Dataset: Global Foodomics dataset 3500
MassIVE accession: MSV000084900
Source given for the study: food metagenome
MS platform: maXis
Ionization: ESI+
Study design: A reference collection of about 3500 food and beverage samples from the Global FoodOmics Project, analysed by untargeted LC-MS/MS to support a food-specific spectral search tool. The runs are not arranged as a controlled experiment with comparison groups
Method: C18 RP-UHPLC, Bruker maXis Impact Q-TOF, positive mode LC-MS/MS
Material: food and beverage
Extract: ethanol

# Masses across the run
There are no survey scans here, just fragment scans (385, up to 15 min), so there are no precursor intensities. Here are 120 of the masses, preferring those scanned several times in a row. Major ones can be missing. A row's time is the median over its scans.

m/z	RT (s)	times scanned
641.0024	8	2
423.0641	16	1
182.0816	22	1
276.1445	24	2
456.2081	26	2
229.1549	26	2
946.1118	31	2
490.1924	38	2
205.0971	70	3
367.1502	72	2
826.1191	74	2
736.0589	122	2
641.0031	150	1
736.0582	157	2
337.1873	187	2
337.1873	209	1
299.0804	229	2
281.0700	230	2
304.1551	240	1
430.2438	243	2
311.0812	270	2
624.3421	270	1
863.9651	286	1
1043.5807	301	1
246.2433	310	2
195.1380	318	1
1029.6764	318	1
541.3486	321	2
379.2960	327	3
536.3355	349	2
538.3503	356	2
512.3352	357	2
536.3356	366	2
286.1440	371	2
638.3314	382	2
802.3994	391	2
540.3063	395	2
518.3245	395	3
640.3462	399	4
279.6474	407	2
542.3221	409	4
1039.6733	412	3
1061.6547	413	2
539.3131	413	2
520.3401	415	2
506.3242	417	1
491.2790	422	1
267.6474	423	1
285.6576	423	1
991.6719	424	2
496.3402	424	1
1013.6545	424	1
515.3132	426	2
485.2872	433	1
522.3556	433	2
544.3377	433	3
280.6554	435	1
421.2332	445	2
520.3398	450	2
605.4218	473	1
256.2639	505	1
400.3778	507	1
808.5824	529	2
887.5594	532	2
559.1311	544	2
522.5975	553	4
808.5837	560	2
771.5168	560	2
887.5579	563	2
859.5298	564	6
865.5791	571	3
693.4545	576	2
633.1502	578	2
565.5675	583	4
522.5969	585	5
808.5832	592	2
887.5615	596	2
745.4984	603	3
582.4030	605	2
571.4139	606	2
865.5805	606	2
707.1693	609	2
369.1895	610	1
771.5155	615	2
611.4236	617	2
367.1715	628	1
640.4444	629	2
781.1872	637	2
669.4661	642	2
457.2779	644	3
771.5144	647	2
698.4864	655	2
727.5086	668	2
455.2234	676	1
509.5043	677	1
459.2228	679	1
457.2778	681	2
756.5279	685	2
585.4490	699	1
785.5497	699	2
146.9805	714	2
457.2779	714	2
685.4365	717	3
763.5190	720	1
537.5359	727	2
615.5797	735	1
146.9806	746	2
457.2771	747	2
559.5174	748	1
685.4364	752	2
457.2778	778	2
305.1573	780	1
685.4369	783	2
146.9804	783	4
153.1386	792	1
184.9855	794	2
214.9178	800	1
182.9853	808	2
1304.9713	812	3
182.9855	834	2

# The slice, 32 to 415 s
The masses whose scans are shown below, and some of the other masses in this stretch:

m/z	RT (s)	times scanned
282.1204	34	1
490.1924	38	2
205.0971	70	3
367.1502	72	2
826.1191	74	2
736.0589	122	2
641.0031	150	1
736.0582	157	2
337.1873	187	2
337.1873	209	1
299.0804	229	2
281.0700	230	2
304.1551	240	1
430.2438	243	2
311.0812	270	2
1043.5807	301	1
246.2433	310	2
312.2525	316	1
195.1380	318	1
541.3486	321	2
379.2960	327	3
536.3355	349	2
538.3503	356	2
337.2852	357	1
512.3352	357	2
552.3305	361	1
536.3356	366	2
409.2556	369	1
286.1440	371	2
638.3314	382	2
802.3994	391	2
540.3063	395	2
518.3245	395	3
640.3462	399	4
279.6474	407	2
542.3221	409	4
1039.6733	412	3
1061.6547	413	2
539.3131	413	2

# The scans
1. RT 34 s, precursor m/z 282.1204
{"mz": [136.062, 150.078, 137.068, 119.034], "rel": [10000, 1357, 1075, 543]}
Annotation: Ion C11H16N5O4+, likely [M+H]+ of C11H15N5O4; structure open. Confidence 0.86.
Fragment ions: 119.034: C4H7O4+; 136.062: C5H6N5+; 150.078: C6H8N5+

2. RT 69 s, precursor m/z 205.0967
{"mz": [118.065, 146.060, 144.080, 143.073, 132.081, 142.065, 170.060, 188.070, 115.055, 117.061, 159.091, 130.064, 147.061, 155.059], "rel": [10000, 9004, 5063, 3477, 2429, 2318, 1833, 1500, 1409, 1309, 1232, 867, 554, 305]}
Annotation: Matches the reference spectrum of Tryptophan. Formula C11H12N2O2, ion [M+H]+, structure C(c1c[nH]c2ccccc12)C(N)C(=O)O.
Fragment ions: 115.055: C9H7+ loss of C2H6N2O2; 118.065: C8H8N+ loss of C3H5NO2; 132.081: C9H10N+ loss of C2H3NO2; 142.065: C10H8N+ loss of CH5NO2; 143.073: C10H9N+•; 146.060: C9H8NO+ loss of C2H5NO; 159.091: C10H11N2+ tryptophan immonium; 170.060: C11H8NO+ loss of H2O + NH3

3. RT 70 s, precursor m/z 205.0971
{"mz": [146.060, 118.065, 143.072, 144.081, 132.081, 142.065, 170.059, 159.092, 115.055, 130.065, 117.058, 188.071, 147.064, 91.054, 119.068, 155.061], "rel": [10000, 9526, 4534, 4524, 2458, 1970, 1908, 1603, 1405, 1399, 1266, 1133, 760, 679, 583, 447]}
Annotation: Level 2: Tryptophan | C11H12N2O2 | [M+H]+ | c12ccccc1c(CC(N)C(=O)O)c[nH]2. Compound class: Organoheterocyclic compounds / Indoles and derivatives.
Fragment ions: 91.054: C7H7+; 115.055: C9H7+ loss of C2H6N2O2; 117.058: C8H7N+•; 118.065: C8H8N+ loss of C3H5NO2; 130.065: C9H8N+ indolylmethyl (quinolinium); 132.081: C9H10N+ loss of C2H3NO2; 142.065: C10H8N+ loss of CH5NO2; 143.072: C10H9N+•; 144.081: C10H10N+ loss of CH3NO2; 146.060: C9H8NO+ loss of C2H5NO; 159.092: C10H11N2+ tryptophan immonium; 188.071: C11H10NO2+ loss of NH3

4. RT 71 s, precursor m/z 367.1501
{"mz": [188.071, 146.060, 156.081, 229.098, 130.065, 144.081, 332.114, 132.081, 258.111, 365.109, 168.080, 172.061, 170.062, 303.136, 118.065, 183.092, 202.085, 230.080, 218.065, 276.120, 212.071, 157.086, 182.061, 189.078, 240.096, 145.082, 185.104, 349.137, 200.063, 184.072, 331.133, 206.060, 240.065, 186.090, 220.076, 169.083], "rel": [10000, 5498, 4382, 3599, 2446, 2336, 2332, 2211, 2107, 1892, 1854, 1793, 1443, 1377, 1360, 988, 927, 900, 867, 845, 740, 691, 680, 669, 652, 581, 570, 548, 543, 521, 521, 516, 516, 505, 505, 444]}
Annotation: Formula C17H22N2O7, ion [M+H]+. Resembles 1-beta-D-Glucopyranosyl-L-tryptophan (NC(Cc1cn(C2OC(CO)C(O)C(O)C2O)c2ccccc12)C(=O)O) but not peak for peak; possibly an isomer. (Nucleoside and nucleotide analogues).
Fragment ions: 118.065: C8H8N+; 130.065: C9H8N+; 132.081: C9H10N+; 144.081: C10H10N+; 146.060: C9H8NO+; 156.081: C11H10N+; 172.061: C7H10NO4+; 182.061: C12H8NO+; 183.092: C12H11N2+; 188.071: C11H10NO2+; 218.065: C8H12NO6+; 220.076: C15H10NO+; 229.098: C13H13N2O2+; 258.111: C12H18O6+•; 332.114: C17H18NO6+ loss of H2O + NH3

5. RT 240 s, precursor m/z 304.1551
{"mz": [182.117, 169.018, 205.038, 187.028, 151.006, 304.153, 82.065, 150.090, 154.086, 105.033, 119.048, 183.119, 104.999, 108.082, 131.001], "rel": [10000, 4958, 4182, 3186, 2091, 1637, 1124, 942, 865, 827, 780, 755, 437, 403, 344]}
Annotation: [M+H]+ of C17H21NO4; a weak lead is Cocaine, COC(=O)C1C(OC(=O)c2ccccc2)CC2CCC1N2C or something close to it. Confidence 0.56. Likely class: Benzene and substituted derivatives.
Possible structures for C17H21NO4 [M+H]+ (probability): Cocaine, COC(=O)C1C(OC(=O)c2ccccc2)CC2CCC1N2C: 0.34; CCOC(=O)C1C2CCC(CC1OC(=O)c1ccccc1)N2: 0.25; none of these: 0.41
Fragment ions: 82.065: C5H8N+; 154.086: C8H12NO2+; 182.117: C10H16NO2+; 205.038: C10H7NO4+•; 304.153: C17H22NO4+ precursor

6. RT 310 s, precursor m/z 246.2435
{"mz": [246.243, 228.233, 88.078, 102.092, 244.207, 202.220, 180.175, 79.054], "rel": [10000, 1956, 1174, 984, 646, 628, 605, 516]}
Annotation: Ion formula C14H32NO2+; adduct and structure open. Confidence 1.00.
Fragment ions: 79.054: C6H7+; 180.175: C12H22N+; 228.233: C14H30NO+ loss of H2O; 246.243: C14H32NO2+ precursor

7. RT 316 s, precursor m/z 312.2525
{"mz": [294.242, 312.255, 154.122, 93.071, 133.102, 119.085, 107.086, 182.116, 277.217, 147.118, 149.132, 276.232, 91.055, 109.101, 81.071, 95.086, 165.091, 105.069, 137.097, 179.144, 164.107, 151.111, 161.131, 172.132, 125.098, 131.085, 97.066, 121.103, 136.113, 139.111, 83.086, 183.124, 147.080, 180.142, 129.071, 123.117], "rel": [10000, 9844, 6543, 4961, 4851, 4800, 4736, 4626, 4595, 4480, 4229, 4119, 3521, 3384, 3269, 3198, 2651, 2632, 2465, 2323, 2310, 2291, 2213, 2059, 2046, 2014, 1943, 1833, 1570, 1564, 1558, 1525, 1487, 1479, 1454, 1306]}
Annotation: Precursor loses H2O to 294.242, 2 H2O to 276.232. Low-mass fragments fit 149.132 C11H17+, 137.097 C9H13O+, 123.117 C9H15+, 109.101 C8H13+, 107.086 C8H11+, 95.086 C7H11+, 93.071 C7H9+, 91.055 C7H7+, 83.086 C6H11+. Often a marker: 91.055 (benzyl or tropylium); isomers are possible.

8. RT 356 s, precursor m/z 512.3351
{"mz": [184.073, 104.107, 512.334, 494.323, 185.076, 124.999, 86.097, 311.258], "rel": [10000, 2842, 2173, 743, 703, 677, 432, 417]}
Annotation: A weak lead: LPC 16:0;O, C24H50NO8P, [M+H]+. Confidence 0.97.
Fragment ions: 86.097: C5H12N+; 104.107: C5H14NO+; 124.999: C2H6O4P+; 184.073: C5H15NO4P+; 311.258: C19H35O3+; 494.323: C24H49NO7P+ loss of H2O; 512.334: C24H51NO8P+ precursor

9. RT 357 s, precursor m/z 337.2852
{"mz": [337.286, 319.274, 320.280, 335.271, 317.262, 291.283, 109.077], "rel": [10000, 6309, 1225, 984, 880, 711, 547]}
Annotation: Ion C20H37N2O2+, likely [M+H]+ of C20H36N2O2; structure open. Confidence 0.75.
Possible structures for C20H36N2O2 [M+H]+ (probability): 15-(1,2-dimethylimidazol-4-yl)pentadecanoic acid, Cc1nc(CCCCCCCCCCCCCCC(=O)O)cn1C: 0.11; none of these: 0.89
Fragment ions: 109.077: C6H9N2+; 319.274: C20H35N2O+ loss of H2O; 337.286: C20H37N2O2+ precursor

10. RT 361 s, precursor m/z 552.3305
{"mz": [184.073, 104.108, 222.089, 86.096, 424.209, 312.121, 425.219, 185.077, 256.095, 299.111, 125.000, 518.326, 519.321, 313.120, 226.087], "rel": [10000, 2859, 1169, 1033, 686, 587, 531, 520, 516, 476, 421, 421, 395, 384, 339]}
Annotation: A weak lead: LPC 18:2;O2, C26H50NO9P, [M+H]+. Confidence 0.87.
Fragment ions: 86.096: C5H12N+; 104.108: C5H14NO+; 125.000: C2H6O4P+; 184.073: C5H15NO4P+; 222.089: C8H17NO4P+; 256.095: C8H19NO6P+; 312.121: C11H23NO7P+; 424.209: C18H35NO8P+

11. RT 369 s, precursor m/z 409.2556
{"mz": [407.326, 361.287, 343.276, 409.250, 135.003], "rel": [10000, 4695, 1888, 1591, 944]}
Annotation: Ion formula probably C21H38NaO6+. This scan alone may not settle the call. Some main peaks are unassigned, so the spectrum may be mixed.

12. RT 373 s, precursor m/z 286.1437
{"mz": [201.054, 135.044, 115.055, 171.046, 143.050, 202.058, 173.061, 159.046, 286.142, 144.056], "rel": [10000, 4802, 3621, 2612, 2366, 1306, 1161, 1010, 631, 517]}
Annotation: [M+H]+ of Piperine (C17H19NO3); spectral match. O=C(C=CC=Cc1ccc2c(c1)OCO2)N1CCCCC1. Class: Alkaloids and derivatives.
Fragment ions: 115.055: C9H7+; 135.044: C8H7O2+; 143.050: C10H7O+; 173.061: C11H9O2+; 286.142: C17H20NO3+ precursor

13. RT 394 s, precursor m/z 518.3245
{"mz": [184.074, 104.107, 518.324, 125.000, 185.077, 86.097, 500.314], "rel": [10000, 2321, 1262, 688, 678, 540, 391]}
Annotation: [M+H]+ of LPC 18:3, C26H48NO7P (rule-based lipid annotation).
Fragment ions: 86.097: C5H12N+; 104.107: C5H14NO+; 125.000: C2H6O4P+; 184.074: C5H15NO4P+; 518.324: C26H49NO7P+ precursor

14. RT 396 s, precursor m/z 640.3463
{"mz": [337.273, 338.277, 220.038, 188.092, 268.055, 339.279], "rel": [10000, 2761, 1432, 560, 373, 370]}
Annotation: Ion formula C29H55NO12P+; adduct and structure open. Confidence 1.00.
Fragment ions: 188.092: C8H14NO4+; 220.038: C7H11NO5P+; 337.273: C21H37O3+

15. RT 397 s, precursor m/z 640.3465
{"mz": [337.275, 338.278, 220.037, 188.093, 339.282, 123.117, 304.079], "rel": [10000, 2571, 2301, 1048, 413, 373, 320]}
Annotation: Ion formula C29H55NO12P+; adduct and structure open. Confidence 1.00. Likely class: Glycerophospholipids.
Fragment ions: 188.093: C8H14NO4+; 220.037: C7H11NO5P+; 337.275: C21H37O3+

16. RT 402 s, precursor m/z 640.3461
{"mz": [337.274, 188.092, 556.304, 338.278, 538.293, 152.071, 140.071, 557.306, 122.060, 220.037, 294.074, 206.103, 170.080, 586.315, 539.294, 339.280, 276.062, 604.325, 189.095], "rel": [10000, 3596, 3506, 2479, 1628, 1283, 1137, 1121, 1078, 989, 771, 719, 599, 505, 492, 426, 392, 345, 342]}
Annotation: Ion C29H55NO12P+, likely [M+H]+ of C29H54NO12P; structure open. Confidence 0.98. Likely class: Glycerophospholipids.
Possible structures for C29H54NO12P [M+H]+ (probability): CCCCCC=CCC=CCCCCCCCC(=O)OCC(O)COP(=O)(O)OCCNCC1(O)OCC(O)C(O)C1O: 0.44; CCCCCC=CCC=CCCCCCCCC(=O)OC(CO)COP(=O)(O)OCCNCC1(O)OCC(O)C(O)C1O: 0.27; Hexosyl LPE 18:2, CCCCCC=CCC=CCCCCCCCC(=O)OC(CO)COP(=O)(O)OCCNC1OC(CO)C(O)C(O)C1O: 0.06; none of these: 0.23
Fragment ions: 122.060: C7H8NO+; 140.071: C7H10NO2+; 152.071: C8H10NO2+; 170.080: C8H12NO3+; 188.092: C8H14NO4+; 206.103: C8H16NO5+; 220.037: C7H11NO5P+; 294.074: C10H17NO7P+; 337.274: C21H37O3+; 538.293: C28H45NO7P+; 556.304: C28H47NO8P+; 586.315: C29H49NO9P+ loss of 3 H2O

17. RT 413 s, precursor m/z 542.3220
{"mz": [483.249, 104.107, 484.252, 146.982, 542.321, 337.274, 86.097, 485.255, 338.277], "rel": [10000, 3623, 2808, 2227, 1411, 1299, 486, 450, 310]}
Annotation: Ion C26H50NNaO7P+, likely [M+Na]+ of C26H50NO7P; structure open. Confidence 0.99. Likely class: Glycerophospholipids.
Fragment ions: 86.097: C5H12N+; 104.107: C5H14NO+; 146.982: C2H5NaO4P+; 337.274: C21H37O3+; 483.249: C23H41NaO7P+ loss of C3H9N; 542.321: C26H50NNaO7P+ precursor

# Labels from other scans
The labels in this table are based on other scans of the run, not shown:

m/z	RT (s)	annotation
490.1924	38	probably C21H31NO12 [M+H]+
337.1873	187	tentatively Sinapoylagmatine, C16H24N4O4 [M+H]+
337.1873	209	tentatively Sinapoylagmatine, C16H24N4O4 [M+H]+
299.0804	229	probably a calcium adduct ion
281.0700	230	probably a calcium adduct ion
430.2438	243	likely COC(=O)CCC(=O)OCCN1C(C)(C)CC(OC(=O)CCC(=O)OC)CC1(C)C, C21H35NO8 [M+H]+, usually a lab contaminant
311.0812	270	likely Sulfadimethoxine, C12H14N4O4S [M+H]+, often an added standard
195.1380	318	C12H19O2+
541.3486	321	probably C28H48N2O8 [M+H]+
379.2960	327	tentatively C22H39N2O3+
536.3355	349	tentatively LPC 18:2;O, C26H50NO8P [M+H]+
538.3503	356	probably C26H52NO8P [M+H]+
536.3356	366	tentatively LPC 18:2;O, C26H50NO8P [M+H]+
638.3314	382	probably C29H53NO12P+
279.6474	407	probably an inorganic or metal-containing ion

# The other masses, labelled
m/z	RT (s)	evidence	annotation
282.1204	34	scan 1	probably C11H15N5O4 [M+H]+
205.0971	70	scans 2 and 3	putatively Tryptophan, C11H12N2O2 [M+H]+
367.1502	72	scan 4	tentatively 1-beta-D-Glucopyranosyl-L-tryptophan or an isomer, C17H22N2O7 [M+H]+
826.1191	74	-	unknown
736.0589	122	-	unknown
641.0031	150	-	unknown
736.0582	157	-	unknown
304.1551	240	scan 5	tentatively Cocaine or an isomer, C17H21NO4 [M+H]+
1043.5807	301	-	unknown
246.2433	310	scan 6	C14H32NO2+
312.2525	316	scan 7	unknown
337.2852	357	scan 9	probably C20H36N2O2 [M+H]+
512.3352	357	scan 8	tentatively LPC 16:0;O, C24H50NO8P [M+H]+
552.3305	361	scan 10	tentatively LPC 18:2;O2, C26H50NO9P [M+H]+
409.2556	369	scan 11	tentatively C21H38NaO6+ (the spectrum may be mixed)
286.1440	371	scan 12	putatively Piperine, C17H19NO3 [M+H]+
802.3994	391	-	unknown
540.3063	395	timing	probably [M+Na]+ of the molecule that gives 518.3245 (LPC 18:3)
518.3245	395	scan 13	LPC 18:3, C26H48NO7P [M+H]+
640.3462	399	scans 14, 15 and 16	probably C29H54NO12P [M+H]+
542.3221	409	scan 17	probably C26H50NO7P [M+Na]+
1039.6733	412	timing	probably [2M+H]+ of the molecule that gives 542.3221 (C26H50NO7P)
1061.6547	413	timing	probably [2M+Na]+ of the molecule that gives 542.3221 (C26H50NO7P)
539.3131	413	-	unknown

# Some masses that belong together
- At 395 s, 2 masses probably come from one molecule, LPC 18:3 (C26H48NO7P): 518.3245 [M+H]+ and 540.3063 [M+Na]+.
- At 409 s, 3 masses probably come from one molecule, C26H50NO7P: 542.3221 [M+Na]+, 1039.6733 [2M+H]+ and 1061.6547 [2M+Na]+.